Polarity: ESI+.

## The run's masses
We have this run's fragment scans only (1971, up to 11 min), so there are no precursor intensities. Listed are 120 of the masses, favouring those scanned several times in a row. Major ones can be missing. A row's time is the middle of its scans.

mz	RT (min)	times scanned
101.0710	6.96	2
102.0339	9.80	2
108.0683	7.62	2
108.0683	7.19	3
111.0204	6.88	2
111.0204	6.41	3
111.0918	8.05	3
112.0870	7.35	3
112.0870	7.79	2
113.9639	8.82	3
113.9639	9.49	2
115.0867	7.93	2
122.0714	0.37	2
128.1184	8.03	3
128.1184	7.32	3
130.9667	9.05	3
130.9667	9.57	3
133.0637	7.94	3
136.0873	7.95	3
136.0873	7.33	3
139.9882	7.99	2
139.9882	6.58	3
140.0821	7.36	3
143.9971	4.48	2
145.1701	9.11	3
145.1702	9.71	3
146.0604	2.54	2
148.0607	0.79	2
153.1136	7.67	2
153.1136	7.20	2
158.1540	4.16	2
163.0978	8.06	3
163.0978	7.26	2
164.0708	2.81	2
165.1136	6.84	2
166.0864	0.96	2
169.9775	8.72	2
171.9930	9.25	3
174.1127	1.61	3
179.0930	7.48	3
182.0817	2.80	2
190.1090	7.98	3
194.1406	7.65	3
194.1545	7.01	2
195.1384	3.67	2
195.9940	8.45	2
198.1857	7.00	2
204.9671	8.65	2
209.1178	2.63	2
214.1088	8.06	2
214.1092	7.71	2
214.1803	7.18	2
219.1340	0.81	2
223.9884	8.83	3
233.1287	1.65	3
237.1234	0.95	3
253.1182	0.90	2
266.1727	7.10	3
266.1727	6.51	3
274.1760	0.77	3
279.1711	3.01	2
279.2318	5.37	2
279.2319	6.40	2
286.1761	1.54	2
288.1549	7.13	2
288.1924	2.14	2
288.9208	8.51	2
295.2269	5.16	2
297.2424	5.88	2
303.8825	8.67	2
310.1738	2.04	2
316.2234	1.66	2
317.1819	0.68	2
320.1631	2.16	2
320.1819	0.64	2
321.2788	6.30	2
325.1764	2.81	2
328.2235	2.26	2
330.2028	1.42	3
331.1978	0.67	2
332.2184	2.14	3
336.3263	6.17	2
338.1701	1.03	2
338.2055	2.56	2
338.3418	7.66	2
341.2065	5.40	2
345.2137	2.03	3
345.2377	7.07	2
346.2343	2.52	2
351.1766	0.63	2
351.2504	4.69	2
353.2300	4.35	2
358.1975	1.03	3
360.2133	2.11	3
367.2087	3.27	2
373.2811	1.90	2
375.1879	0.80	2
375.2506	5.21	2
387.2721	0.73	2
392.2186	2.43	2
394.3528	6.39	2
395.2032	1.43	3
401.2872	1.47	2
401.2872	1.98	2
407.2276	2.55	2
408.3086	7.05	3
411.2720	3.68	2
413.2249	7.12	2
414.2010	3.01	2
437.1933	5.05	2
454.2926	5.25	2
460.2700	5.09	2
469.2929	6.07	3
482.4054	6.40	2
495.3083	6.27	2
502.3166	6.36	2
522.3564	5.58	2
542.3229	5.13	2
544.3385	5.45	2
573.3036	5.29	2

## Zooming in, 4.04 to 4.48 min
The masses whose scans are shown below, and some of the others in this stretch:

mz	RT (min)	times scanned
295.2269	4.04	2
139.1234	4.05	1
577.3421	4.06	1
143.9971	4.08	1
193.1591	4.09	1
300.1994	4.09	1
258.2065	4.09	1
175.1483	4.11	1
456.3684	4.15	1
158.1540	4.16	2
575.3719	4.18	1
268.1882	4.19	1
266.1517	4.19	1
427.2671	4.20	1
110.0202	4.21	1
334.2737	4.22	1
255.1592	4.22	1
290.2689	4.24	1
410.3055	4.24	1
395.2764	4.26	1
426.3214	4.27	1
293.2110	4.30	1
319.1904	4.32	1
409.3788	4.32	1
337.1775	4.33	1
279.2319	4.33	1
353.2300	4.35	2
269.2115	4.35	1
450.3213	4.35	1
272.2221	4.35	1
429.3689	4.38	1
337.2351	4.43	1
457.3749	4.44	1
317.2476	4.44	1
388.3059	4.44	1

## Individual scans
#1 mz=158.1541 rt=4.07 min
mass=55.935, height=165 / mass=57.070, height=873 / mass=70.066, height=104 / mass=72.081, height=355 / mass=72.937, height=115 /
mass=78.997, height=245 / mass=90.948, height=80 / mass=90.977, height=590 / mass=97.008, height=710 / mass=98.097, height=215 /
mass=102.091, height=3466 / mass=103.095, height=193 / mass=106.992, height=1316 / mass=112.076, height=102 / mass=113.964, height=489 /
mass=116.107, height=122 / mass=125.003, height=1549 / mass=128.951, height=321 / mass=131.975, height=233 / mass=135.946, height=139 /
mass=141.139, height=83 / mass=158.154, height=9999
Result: Ion formula C9H20NO+; adduct and structure open.
Peak formulas, by exact mass:
- m/z 158.154 precursor
- m/z 102.091 C5H12NO+ (loss of C4H8)
- m/z 98.097 C6H12N+ (loss of C3H8O)
- m/z 72.081 C4H10N+ (loss of C5H10O)
- m/z 57.070 C4H9+

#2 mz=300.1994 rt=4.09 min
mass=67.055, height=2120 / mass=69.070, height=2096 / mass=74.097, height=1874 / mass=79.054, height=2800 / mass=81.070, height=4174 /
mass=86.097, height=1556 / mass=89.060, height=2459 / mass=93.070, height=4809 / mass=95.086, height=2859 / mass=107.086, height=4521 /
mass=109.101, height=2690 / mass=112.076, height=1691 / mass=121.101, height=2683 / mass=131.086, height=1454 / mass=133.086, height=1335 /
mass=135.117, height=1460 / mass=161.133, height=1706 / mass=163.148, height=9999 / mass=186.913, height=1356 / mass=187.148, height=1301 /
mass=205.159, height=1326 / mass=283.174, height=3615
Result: Tentative composition C16H30NO2S+.
Peak formulas, by exact mass:
- m/z 283.174 C16H27O2S+ (loss of NH3)
- m/z 205.159 C14H21O+
- m/z 187.148 C14H19+
- m/z 163.148 C12H19+
- m/z 161.133 C12H17+
- m/z 135.117 C10H15+
- m/z 131.086 C10H11+
- m/z 121.101 C9H13+
- m/z 112.076 C6H10NO+
- m/z 109.101 C8H13+
- m/z 107.086 C8H11+
- m/z 95.086 C7H11+
- m/z 93.070 C7H9+
- m/z 86.097 C5H12N+
- m/z 81.070 C6H9+
- m/z 79.054 C6H7+
- m/z 74.097 C4H12N+
- m/z 69.070 C5H9+
- m/z 67.055 C5H7+

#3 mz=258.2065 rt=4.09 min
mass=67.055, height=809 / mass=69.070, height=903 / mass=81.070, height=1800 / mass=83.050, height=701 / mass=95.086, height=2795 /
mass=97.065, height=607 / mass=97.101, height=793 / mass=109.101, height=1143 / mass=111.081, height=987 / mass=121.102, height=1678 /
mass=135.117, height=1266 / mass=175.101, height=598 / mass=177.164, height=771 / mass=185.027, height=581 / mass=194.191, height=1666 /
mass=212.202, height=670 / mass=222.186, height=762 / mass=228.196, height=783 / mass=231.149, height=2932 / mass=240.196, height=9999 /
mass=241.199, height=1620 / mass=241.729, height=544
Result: C14H28NO3+; most likely C14H27NO3 as [M+H]+. No structure assigned.
Peak formulas, by exact mass:
- m/z 240.196 C14H26NO2+ (loss of H2O)
- m/z 228.196 C13H26NO2+ (loss of CH2O)
- m/z 222.186 C14H24NO+ (loss of 2 H2O)
- m/z 212.202 C13H26NO+ (loss of CH2O2)
- m/z 194.191 C13H24N+ (loss of CH2O2 + H2O)
- m/z 177.164 C13H21+
- m/z 135.117 C10H15+
- m/z 121.102 C9H13+
- m/z 111.081 C7H11O+
- m/z 109.101 C8H13+
- m/z 97.101 C7H13+
- m/z 97.065 C6H9O+
- m/z 95.086 C7H11+
- m/z 83.050 C5H7O+
- m/z 81.070 C6H9+
- m/z 69.070 C5H9+
- m/z 67.055 C5H7+
Structure candidates for C14H27NO3 [M+H]+, most likely first:
- 16% 14-amino-14-oxotetradecanoic acid, NC(=O)CCCCCCCCCCCCC(=O)O (in silico)
- 84% other

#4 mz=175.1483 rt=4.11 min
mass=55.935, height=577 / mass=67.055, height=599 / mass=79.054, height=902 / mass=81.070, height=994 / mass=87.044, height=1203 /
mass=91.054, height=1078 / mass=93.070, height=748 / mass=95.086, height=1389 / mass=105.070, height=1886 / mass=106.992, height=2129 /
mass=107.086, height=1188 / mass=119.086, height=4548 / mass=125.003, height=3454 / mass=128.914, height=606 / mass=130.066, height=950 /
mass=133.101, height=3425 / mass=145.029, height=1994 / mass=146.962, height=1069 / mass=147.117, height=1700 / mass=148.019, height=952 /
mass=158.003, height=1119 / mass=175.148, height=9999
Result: Ion formula C13H19+; adduct and structure open. May be an in-source fragment.
Peak formulas, by exact mass:
- m/z 175.148 precursor
- m/z 147.117 C11H15+ (loss of C2H4)
- m/z 133.101 C10H13+ (loss of C3H6)
- m/z 119.086 C9H11+ (loss of C4H8)
- m/z 107.086 C8H11+ (loss of C5H8)
- m/z 105.070 C8H9+ (loss of C5H10)
- m/z 95.086 C7H11+ (loss of C6H8)
- m/z 93.070 C7H9+ (loss of C6H10)
- m/z 91.054 C7H7+ (loss of C6H12)
- m/z 81.070 C6H9+ (loss of C7H10)
- m/z 79.054 C6H7+ (loss of C7H12)
- m/z 67.055 C5H7+

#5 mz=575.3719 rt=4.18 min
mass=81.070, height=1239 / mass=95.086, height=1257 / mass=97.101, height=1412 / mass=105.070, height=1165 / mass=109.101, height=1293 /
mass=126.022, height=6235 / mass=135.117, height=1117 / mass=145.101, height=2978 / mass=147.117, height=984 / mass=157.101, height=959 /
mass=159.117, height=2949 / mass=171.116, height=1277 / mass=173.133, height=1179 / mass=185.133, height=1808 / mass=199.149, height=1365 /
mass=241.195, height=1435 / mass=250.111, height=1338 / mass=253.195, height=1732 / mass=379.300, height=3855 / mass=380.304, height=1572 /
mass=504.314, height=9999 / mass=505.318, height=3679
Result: [M+NH4]+ of C29H51NO7S; a weak lead is CC(CCCC(C)C1CCC2C3C(O)CC4CC(O)CCC4(C)C3CC(O)C12C)C(=O)NCCS(=O)(=O)O or something close to it. Class: Steroids and steroid derivatives.
Peak formulas, by exact mass:
- m/z 504.314 C29H46NO4S+
- m/z 253.195 C19H25+
- m/z 250.111 C10H20NO4S+
- m/z 241.195 C18H25+
- m/z 199.149 C15H19+
- m/z 185.133 C14H17+
- m/z 173.133 C13H17+
- m/z 171.116 C13H15+
- m/z 159.117 C12H15+
- m/z 157.101 C12H13+
- m/z 147.117 C11H15+
- m/z 145.101 C11H13+
- m/z 135.117 C10H15+
- m/z 126.022 C2H8NO3S+
- m/z 109.101 C8H13+
- m/z 105.070 C8H9+
- m/z 97.101 C7H13+
- m/z 95.086 C7H11+
- m/z 81.070 C6H9+
Structure candidates for C29H51NO7S [M+NH4]+, most likely first:
- 25% CC(CCCC(C)C1CCC2C3C(O)CC4CC(O)CCC4(C)C3CC(O)C12C)C(=O)NCCS(=O)(=O)O
- 75% other

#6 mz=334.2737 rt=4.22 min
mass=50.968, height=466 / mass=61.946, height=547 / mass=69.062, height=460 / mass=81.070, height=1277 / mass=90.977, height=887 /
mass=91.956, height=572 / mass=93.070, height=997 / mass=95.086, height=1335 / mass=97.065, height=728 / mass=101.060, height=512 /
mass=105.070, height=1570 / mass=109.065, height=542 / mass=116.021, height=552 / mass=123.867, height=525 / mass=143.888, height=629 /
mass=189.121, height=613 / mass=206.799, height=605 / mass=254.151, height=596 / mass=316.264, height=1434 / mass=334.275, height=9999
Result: Ion formula C21H36NO2+; adduct and structure open.
Peak formulas, by exact mass:
- m/z 334.275 precursor
- m/z 316.264 C21H34NO+ (loss of H2O)
- m/z 109.065 C7H9O+
- m/z 105.070 C8H9+
- m/z 101.060 C5H9O2+
- m/z 97.065 C6H9O+
- m/z 95.086 C7H11+
- m/z 93.070 C7H9+
- m/z 81.070 C6H9+
Structure candidates for C21H32O2 [M+NH4]+, most likely first:
- 13% Calusterone, CC1CC2=CC(=O)CCC2(C)C2CCC3(C)C(CCC3(C)O)C12
- 11% pregnenolone, CC(=O)C1CCC2C3CC=C4CC(O)CCC4(C)C3CCC12C
- 4% 20-hydroxypregn-4-en-3-one, CC(O)C1CCC2C3CCC4=CC(=O)CCC4(C)C3CCC12C
- 72% other

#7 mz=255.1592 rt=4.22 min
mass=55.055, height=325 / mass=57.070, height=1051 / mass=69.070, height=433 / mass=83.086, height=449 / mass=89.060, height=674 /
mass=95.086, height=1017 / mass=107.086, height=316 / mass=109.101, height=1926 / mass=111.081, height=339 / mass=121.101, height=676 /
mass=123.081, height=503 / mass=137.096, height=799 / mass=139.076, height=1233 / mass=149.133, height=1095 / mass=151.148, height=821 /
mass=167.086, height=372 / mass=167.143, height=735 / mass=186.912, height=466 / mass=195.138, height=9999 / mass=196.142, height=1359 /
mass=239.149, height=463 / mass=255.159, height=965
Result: Ion formula C14H23O4+; adduct and structure open.
Peak formulas, by exact mass:
- m/z 255.159 precursor
- m/z 195.138 C12H19O2+ (loss of C2H4O2)
- m/z 167.143 C11H19O+ (loss of C3H4O3)
- m/z 151.148 C11H19+
- m/z 149.133 C11H17+
- m/z 139.076 C8H11O2+
- m/z 137.096 C9H13O+
- m/z 123.081 C8H11O+
- m/z 121.101 C9H13+
- m/z 109.101 C8H13+
- m/z 95.086 C7H11+
- m/z 83.086 C6H11+
- m/z 69.070 C5H9+
- m/z 57.070 C4H9+

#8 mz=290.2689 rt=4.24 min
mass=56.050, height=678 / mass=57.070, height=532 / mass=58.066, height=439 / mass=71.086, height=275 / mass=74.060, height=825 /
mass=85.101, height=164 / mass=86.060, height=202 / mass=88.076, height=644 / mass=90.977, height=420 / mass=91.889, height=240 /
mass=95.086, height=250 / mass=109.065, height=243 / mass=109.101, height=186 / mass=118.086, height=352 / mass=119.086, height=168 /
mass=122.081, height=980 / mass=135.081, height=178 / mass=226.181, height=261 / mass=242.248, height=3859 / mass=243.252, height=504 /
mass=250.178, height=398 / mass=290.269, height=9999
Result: Ion formula C16H36NO3+; adduct and structure open. Class: Organonitrogen compounds.
Peak formulas, by exact mass:
- m/z 290.269 precursor
- m/z 242.248 C15H32NO+ (loss of CH4O2)
- m/z 122.081 C4H12NO3+
- m/z 119.086 C9H11+
- m/z 118.086 C5H12NO2+
- m/z 109.101 C8H13+
- m/z 109.065 C7H9O+
- m/z 95.086 C7H11+
- m/z 88.076 C4H10NO+
- m/z 86.060 C4H8NO+
- m/z 85.101 C6H13+
- m/z 74.060 C3H8NO+
- m/z 71.086 C5H11+
- m/z 58.066 C3H8N+
- m/z 57.070 C4H9+
- m/z 56.050 C3H6N+

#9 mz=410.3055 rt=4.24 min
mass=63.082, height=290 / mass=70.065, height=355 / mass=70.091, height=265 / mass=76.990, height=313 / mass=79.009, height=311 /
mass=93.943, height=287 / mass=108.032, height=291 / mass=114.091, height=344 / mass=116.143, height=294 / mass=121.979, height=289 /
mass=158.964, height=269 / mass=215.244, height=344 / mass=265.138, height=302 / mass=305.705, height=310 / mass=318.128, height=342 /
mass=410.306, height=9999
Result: Tentative composition C27H40NO2+.

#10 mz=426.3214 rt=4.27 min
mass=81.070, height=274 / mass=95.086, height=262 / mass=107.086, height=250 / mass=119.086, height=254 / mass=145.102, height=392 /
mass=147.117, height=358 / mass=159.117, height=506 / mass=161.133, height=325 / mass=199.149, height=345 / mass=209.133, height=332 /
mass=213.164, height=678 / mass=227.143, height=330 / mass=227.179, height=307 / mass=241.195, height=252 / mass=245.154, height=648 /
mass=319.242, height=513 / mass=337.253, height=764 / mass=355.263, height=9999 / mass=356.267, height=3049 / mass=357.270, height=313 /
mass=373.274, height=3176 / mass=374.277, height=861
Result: C24H40O5, seen as [M+NH4]+. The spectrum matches cholic acid, CC(CCC(=O)O)C1CCC2C3C(O)CC4CC(O)CCC4(C)C3CC(O)C12C (MSI level 2). Belongs to Steroids and steroid derivatives.
Peak formulas, by exact mass:
- m/z 373.274 C24H37O3+ (loss of 2 H2O + NH3)
- m/z 355.263 C24H35O2+
- m/z 337.253 C24H33O+
- m/z 227.179 C17H23+
- m/z 227.143 C16H19O+
- m/z 213.164 C16H21+
- m/z 209.133 C16H17+
- m/z 199.149 C15H19+
- m/z 161.133 C12H17+
- m/z 159.117 C12H15+
- m/z 147.117 C11H15+
- m/z 145.102 C11H13+
- m/z 119.086 C9H11+
- m/z 107.086 C8H11+
- m/z 95.086 C7H11+
- m/z 81.070 C6H9+

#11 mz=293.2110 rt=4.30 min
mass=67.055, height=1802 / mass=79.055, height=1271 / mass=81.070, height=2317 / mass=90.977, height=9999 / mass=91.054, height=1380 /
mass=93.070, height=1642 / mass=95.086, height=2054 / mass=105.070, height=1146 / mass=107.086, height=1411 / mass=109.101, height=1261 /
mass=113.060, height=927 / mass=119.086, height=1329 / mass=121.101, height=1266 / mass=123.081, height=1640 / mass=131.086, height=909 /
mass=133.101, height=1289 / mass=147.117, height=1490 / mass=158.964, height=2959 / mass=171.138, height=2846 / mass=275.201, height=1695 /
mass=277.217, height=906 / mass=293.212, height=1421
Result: Ion formula C18H29O3+; adduct and structure open.
Peak formulas, by exact mass:
- m/z 293.212 precursor
- m/z 275.201 C18H27O2+ (loss of H2O)
- m/z 171.138 C10H19O2+
- m/z 147.117 C11H15+
- m/z 133.101 C10H13+
- m/z 131.086 C10H11+
- m/z 123.081 C8H11O+
- m/z 121.101 C9H13+
- m/z 119.086 C9H11+
- m/z 113.060 C6H9O2+
- m/z 109.101 C8H13+
- m/z 107.086 C8H11+
- m/z 105.070 C8H9+
- m/z 95.086 C7H11+
- m/z 93.070 C7H9+
- m/z 91.054 C7H7+
- m/z 81.070 C6H9+
- m/z 79.055 C6H7+
- m/z 67.055 C5H7+

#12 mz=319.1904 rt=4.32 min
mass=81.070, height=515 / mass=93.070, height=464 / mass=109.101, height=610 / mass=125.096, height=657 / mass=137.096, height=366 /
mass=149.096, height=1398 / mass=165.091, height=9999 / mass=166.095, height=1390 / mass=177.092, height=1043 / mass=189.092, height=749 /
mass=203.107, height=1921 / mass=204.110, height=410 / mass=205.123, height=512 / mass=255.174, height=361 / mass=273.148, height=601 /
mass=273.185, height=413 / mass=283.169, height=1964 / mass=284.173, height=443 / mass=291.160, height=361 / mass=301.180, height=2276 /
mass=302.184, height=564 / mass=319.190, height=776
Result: Ion formula C19H27O4+; adduct and structure open.
Peak formulas, by exact mass:
- m/z 319.190 precursor
- m/z 301.180 C19H25O3+ (loss of H2O)
- m/z 283.169 C19H23O2+ (loss of 2 H2O)
- m/z 273.185 C18H25O2+ (loss of CH2O2)
- m/z 273.148 C17H21O3+ (loss of C2H6O)
- m/z 205.123 C13H17O2+
- m/z 203.107 C13H15O2+
- m/z 189.092 C12H13O2+
- m/z 177.092 C11H13O2+
- m/z 165.091 C10H13O2+
- m/z 149.096 C10H13O+
- m/z 125.096 C8H13O+
- m/z 109.101 C8H13+
- m/z 93.070 C7H9+
- m/z 81.070 C6H9+

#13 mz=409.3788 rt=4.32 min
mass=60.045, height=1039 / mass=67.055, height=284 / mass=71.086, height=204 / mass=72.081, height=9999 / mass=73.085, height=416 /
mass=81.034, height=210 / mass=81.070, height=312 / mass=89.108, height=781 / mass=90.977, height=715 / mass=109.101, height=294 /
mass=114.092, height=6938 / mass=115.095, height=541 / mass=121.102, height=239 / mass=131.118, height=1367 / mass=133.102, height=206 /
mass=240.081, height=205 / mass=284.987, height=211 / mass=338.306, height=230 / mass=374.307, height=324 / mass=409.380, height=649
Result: Ion formula C25H49N2O2+; adduct and structure open.
Peak formulas, by exact mass:
- m/z 409.380 precursor
- m/z 131.118 C6H15N2O+
- m/z 114.092 C6H12NO+
- m/z 89.108 C4H13N2+
- m/z 72.081 C4H10N+
- m/z 60.045 C2H6NO+

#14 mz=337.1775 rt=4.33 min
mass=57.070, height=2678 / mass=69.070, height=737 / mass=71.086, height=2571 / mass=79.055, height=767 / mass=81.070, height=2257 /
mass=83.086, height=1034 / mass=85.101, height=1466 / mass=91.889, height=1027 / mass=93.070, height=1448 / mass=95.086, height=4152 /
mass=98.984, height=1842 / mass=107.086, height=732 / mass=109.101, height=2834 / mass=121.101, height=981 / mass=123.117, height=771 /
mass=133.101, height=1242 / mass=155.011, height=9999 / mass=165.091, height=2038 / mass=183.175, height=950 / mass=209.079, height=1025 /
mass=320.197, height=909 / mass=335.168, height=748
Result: Ranked ion formulas (unconfirmed): C15H30O6P+, score 0.36; C20H26NaO3+, score 0.15. By mass alone: 133.101 C10H13+, 123.117 C9H15+, 121.101 C9H13+, 109.101 C8H13+, 107.086 C8H11+, 95.086 C7H11+, 93.070 C7H9+, 85.101 C6H13+, 83.086 C6H11+, 81.070 C6H9+, 79.055 C6H7+, 71.086 C5H11+, 69.070 C5H9+, 57.070 C4H9+.

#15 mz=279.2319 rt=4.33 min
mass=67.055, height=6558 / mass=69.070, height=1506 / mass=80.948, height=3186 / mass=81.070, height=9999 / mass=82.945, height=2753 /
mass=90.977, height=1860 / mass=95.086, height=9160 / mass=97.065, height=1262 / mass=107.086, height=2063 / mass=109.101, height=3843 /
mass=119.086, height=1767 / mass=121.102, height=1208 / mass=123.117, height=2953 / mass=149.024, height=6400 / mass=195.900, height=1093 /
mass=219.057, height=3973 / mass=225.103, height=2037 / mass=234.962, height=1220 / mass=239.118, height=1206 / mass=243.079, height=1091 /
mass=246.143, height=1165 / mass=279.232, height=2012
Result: Ion formula C18H31O2+; adduct and structure open. Class: Fatty Acyls.
Peak formulas, by exact mass:
- m/z 279.232 precursor
- m/z 123.117 C9H15+
- m/z 121.102 C9H13+
- m/z 119.086 C9H11+
- m/z 109.101 C8H13+
- m/z 107.086 C8H11+
- m/z 97.065 C6H9O+
- m/z 95.086 C7H11+
- m/z 81.070 C6H9+
- m/z 69.070 C5H9+
- m/z 67.055 C5H7+

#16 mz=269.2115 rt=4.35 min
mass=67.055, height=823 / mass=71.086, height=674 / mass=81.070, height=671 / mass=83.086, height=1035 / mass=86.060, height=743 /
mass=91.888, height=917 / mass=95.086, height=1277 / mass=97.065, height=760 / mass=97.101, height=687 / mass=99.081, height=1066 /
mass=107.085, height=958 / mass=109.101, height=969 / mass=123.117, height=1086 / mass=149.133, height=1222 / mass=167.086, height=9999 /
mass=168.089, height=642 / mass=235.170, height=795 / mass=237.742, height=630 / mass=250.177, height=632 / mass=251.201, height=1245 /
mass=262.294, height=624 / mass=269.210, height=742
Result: Tentative composition C16H29O3+. Some main peaks are unassigned, so the spectrum may be mixed.

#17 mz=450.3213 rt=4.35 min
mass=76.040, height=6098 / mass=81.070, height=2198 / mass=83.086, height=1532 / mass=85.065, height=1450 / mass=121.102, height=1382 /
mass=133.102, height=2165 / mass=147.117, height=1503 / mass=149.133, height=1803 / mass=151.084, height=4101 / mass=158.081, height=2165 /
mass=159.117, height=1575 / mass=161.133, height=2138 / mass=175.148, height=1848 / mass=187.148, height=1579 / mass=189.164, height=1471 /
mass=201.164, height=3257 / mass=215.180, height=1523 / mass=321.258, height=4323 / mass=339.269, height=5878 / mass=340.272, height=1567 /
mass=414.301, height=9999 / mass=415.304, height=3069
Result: Level 3: C26H43NO5 | [M+H]+ | Glycoursodeoxycholic acid or isomer | CC(CCC(=O)NCC(=O)O)C1CCC2C3C(O)CC4CC(O)CCC4(C)C3CCC12C. Class: Steroids and steroid derivatives.
Peak formulas, by exact mass:
- m/z 414.301 C26H40NO3+ (loss of 2 H2O)
- m/z 339.269 C24H35O+
- m/z 321.258 C24H33+
- m/z 215.180 C16H23+
- m/z 201.164 C15H21+
- m/z 189.164 C14H21+
- m/z 187.148 C14H19+
- m/z 175.148 C13H19+
- m/z 161.133 C12H17+
- m/z 159.117 C12H15+
- m/z 158.081 C7H12NO3+
- m/z 149.133 C11H17+
- m/z 147.117 C11H15+
- m/z 133.102 C10H13+
- m/z 121.102 C9H13+
- m/z 85.065 C5H9O+
- m/z 81.070 C6H9+
- m/z 76.040 C2H6NO2+

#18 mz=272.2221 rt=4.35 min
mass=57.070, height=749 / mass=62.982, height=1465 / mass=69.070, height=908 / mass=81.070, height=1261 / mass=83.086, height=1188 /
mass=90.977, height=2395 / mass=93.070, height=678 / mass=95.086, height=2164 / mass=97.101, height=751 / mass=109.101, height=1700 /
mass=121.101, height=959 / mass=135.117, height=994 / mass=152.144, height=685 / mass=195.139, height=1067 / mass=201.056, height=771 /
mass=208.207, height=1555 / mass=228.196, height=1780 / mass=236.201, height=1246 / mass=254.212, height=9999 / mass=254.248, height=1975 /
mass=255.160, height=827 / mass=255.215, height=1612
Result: C15H30NO3+; most likely C15H29NO3 as [M+H]+. No structure assigned.
Peak formulas, by exact mass:
- m/z 254.212 C15H28NO2+ (loss of H2O)
- m/z 236.201 C15H26NO+ (loss of 2 H2O)
- m/z 228.196 C13H26NO2+ (loss of C2H4O)
- m/z 208.207 C14H26N+ (loss of CH2O2 + H2O)
- m/z 195.139 C12H19O2+
- m/z 152.144 C10H18N+
- m/z 135.117 C10H15+
- m/z 121.101 C9H13+
- m/z 109.101 C8H13+
- m/z 97.101 C7H13+
- m/z 95.086 C7H11+
- m/z 93.070 C7H9+
- m/z 83.086 C6H11+
- m/z 81.070 C6H9+
- m/z 69.070 C5H9+
- m/z 57.070 C4H9+

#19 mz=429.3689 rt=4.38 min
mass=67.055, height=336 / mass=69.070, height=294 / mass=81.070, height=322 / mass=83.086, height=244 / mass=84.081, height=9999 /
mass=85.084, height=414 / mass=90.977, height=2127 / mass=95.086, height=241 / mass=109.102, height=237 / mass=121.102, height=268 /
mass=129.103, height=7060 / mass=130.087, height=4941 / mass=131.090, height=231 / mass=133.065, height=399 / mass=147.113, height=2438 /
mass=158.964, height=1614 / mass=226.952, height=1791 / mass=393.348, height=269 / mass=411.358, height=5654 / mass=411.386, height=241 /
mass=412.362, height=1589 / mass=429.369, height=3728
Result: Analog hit: Lys-C16:0 | CCCCCCCCCCCCCCCC(=O)NC(CCCCN)C(=O)O | [M+H]+ | delta +44.0262 | +C2H4O. Likely C24H48N2O4, observed as [M+H]+. The scaffold is a hypothesis.
Peak formulas, by exact mass:
- m/z 429.369 precursor
- m/z 411.358 C24H47N2O3+ (loss of H2O)
- m/z 393.348 C24H45N2O2+ (loss of 2 H2O)
- m/z 147.113 C6H15N2O2+
- m/z 130.087 C6H12NO2+
- m/z 129.103 C6H13N2O+
- m/z 109.102 C8H13+
- m/z 95.086 C7H11+
- m/z 84.081 C5H10N+
- m/z 83.086 C6H11+
- m/z 81.070 C6H9+
- m/z 69.070 C5H9+
- m/z 67.055 C5H7+

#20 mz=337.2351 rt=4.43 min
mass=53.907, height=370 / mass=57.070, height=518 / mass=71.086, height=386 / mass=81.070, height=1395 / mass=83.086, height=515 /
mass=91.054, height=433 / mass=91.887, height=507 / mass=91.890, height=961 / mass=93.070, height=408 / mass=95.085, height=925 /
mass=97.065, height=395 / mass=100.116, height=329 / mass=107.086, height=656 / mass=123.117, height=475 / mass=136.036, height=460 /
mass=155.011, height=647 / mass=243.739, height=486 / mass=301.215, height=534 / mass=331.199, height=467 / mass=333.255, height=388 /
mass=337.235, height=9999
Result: C18H34NaO4+; most likely C18H34O4 as [M+Na]+. No structure assigned. Another ion of the same compound would help confirm this.
Peak formulas, by exact mass:
- m/z 337.235 precursor
- m/z 123.117 C9H15+
- m/z 107.086 C8H11+
- m/z 97.065 C6H9O+
- m/z 95.085 C7H11+
- m/z 93.070 C7H9+
- m/z 91.054 C7H7+
- m/z 83.086 C6H11+
- m/z 81.070 C6H9+
- m/z 71.086 C5H11+
- m/z 57.070 C4H9+

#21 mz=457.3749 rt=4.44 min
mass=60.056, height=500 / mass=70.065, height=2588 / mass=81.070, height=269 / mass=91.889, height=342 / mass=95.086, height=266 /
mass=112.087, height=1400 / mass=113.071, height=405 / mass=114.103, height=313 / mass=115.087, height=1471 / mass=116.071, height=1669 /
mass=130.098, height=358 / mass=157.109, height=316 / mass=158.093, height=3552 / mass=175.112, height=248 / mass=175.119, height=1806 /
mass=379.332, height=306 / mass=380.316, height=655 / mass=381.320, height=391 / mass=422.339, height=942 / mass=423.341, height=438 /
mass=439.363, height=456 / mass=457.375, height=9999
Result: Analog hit: 3-hydroxytetradecanoyl arginine | CCCCCCCCCCCC(O)CC(=O)NC(CCCNC(=N)N)C(=O)O | [M+H]+ | delta +56.0626 | +C4H8. That gives C24H48N4O4 ([M+H]+). Most simply C4H8 more (longer chain), position undetermined. Treat the relationship as a lead only.
Peak formulas, by exact mass:
- m/z 457.375 precursor
- m/z 422.339 C24H44N3O3+ (loss of H2O + NH3)
- m/z 380.316 C23H42NO3+ (loss of CH7N3O)
- m/z 379.332 C23H43N2O2+ (loss of CH6N2O2)
- m/z 175.119 C6H15N4O2+
- m/z 158.093 C6H12N3O2+
- m/z 157.109 C6H13N4O+
- m/z 130.098 C5H12N3O+
- m/z 116.071 C5H10NO2+
- m/z 115.087 C5H11N2O+
- m/z 114.103 C5H12N3+
- m/z 113.071 C5H9N2O+
- m/z 112.087 C5H10N3+
- m/z 95.086 C7H11+
- m/z 70.065 C4H8N+

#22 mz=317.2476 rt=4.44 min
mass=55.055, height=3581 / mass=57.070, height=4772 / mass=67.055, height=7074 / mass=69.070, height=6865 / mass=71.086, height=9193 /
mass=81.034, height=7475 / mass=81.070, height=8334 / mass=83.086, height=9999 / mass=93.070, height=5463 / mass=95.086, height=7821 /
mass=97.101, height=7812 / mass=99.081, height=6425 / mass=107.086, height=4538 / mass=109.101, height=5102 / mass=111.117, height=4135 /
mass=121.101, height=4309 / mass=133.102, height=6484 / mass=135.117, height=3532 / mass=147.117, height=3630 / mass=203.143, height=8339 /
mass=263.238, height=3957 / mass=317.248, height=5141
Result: Ion formula C21H33O2+; adduct and structure open.
Peak formulas, by exact mass:
- m/z 317.248 precursor
- m/z 263.238 C18H31O+ (loss of C3H2O)
- m/z 203.143 C14H19O+
- m/z 147.117 C11H15+
- m/z 135.117 C10H15+
- m/z 133.102 C10H13+
- m/z 121.101 C9H13+
- m/z 111.117 C8H15+
- m/z 109.101 C8H13+
- m/z 107.086 C8H11+
- m/z 99.081 C6H11O+
- m/z 97.101 C7H13+
- m/z 95.086 C7H11+
- m/z 93.070 C7H9+
- m/z 83.086 C6H11+
- m/z 81.070 C6H9+
- m/z 81.034 C5H5O+
- m/z 71.086 C5H11+
- m/z 69.070 C5H9+
- m/z 67.055 C5H7+
- m/z 57.070 C4H9+
- m/z 55.055 C4H7+

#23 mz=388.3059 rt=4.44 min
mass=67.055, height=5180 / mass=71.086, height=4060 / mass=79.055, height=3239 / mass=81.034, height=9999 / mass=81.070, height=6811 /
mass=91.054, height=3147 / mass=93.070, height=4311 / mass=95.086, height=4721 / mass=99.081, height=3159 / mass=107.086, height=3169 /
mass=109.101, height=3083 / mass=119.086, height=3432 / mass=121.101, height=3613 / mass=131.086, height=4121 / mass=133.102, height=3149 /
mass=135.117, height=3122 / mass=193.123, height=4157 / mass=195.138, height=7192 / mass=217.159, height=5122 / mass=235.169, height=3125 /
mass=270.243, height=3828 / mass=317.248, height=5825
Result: Ion formula C21H42NO5+; adduct and structure open. Class: Fatty Acyls.
Peak formulas, by exact mass:
- m/z 317.248 C21H33O2+
- m/z 270.243 C16H32NO2+
- m/z 195.138 C12H19O2+
- m/z 193.123 C12H17O2+
- m/z 135.117 C10H15+
- m/z 133.102 C10H13+
- m/z 131.086 C10H11+
- m/z 121.101 C9H13+
- m/z 119.086 C9H11+
- m/z 109.101 C8H13+
- m/z 107.086 C8H11+
- m/z 99.081 C6H11O+
- m/z 95.086 C7H11+
- m/z 93.070 C7H9+
- m/z 91.054 C7H7+
- m/z 81.070 C6H9+
- m/z 81.034 C5H5O+
- m/z 79.055 C6H7+
- m/z 71.086 C5H11+
- m/z 67.055 C5H7+

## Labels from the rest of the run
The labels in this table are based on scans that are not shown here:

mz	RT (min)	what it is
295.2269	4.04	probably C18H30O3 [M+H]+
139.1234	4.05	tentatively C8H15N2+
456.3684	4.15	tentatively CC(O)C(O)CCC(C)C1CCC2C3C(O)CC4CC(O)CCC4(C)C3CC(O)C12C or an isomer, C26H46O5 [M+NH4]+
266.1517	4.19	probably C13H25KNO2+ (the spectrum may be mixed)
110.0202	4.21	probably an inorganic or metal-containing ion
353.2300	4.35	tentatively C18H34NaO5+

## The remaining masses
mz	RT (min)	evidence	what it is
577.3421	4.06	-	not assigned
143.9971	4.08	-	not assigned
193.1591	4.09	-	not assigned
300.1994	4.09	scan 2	tentatively C16H30NO2S+
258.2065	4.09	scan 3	probably C14H27NO3 [M+H]+
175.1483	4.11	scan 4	C13H19+
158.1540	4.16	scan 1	C9H20NO+
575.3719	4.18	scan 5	tentatively CC(CCCC(C)C1CCC2C3C(O)CC4CC(O)CCC4(C)C3CC(O)C12C)C(=O)NCCS(=O)(=O)O or an isomer, C29H51NO7S [M+NH4]+
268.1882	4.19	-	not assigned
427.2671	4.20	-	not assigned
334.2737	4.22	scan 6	C21H36NO2+
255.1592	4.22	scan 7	C14H23O4+
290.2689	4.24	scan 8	C16H36NO3+
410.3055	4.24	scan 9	tentatively C27H40NO2+
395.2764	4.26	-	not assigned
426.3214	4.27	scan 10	putatively cholic acid, C24H40O5 [M+NH4]+
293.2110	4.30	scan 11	C18H29O3+
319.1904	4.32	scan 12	C19H27O4+
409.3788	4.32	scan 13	C25H49N2O2+
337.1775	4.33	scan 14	not assigned
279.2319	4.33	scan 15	C18H31O2+
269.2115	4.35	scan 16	tentatively C16H29O3+ (the spectrum may be mixed)
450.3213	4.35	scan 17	tentatively Glycoursodeoxycholic acid or an isomer, C26H43NO5 [M+H]+
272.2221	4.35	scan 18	probably C15H29NO3 [M+H]+
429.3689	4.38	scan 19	probably C24H48N2O4 [M+H]+
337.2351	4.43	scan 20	probably C18H34O4 [M+Na]+
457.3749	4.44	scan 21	probably C24H48N4O4 [M+H]+
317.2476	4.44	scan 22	C21H33O2+
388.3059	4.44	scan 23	C21H42NO5+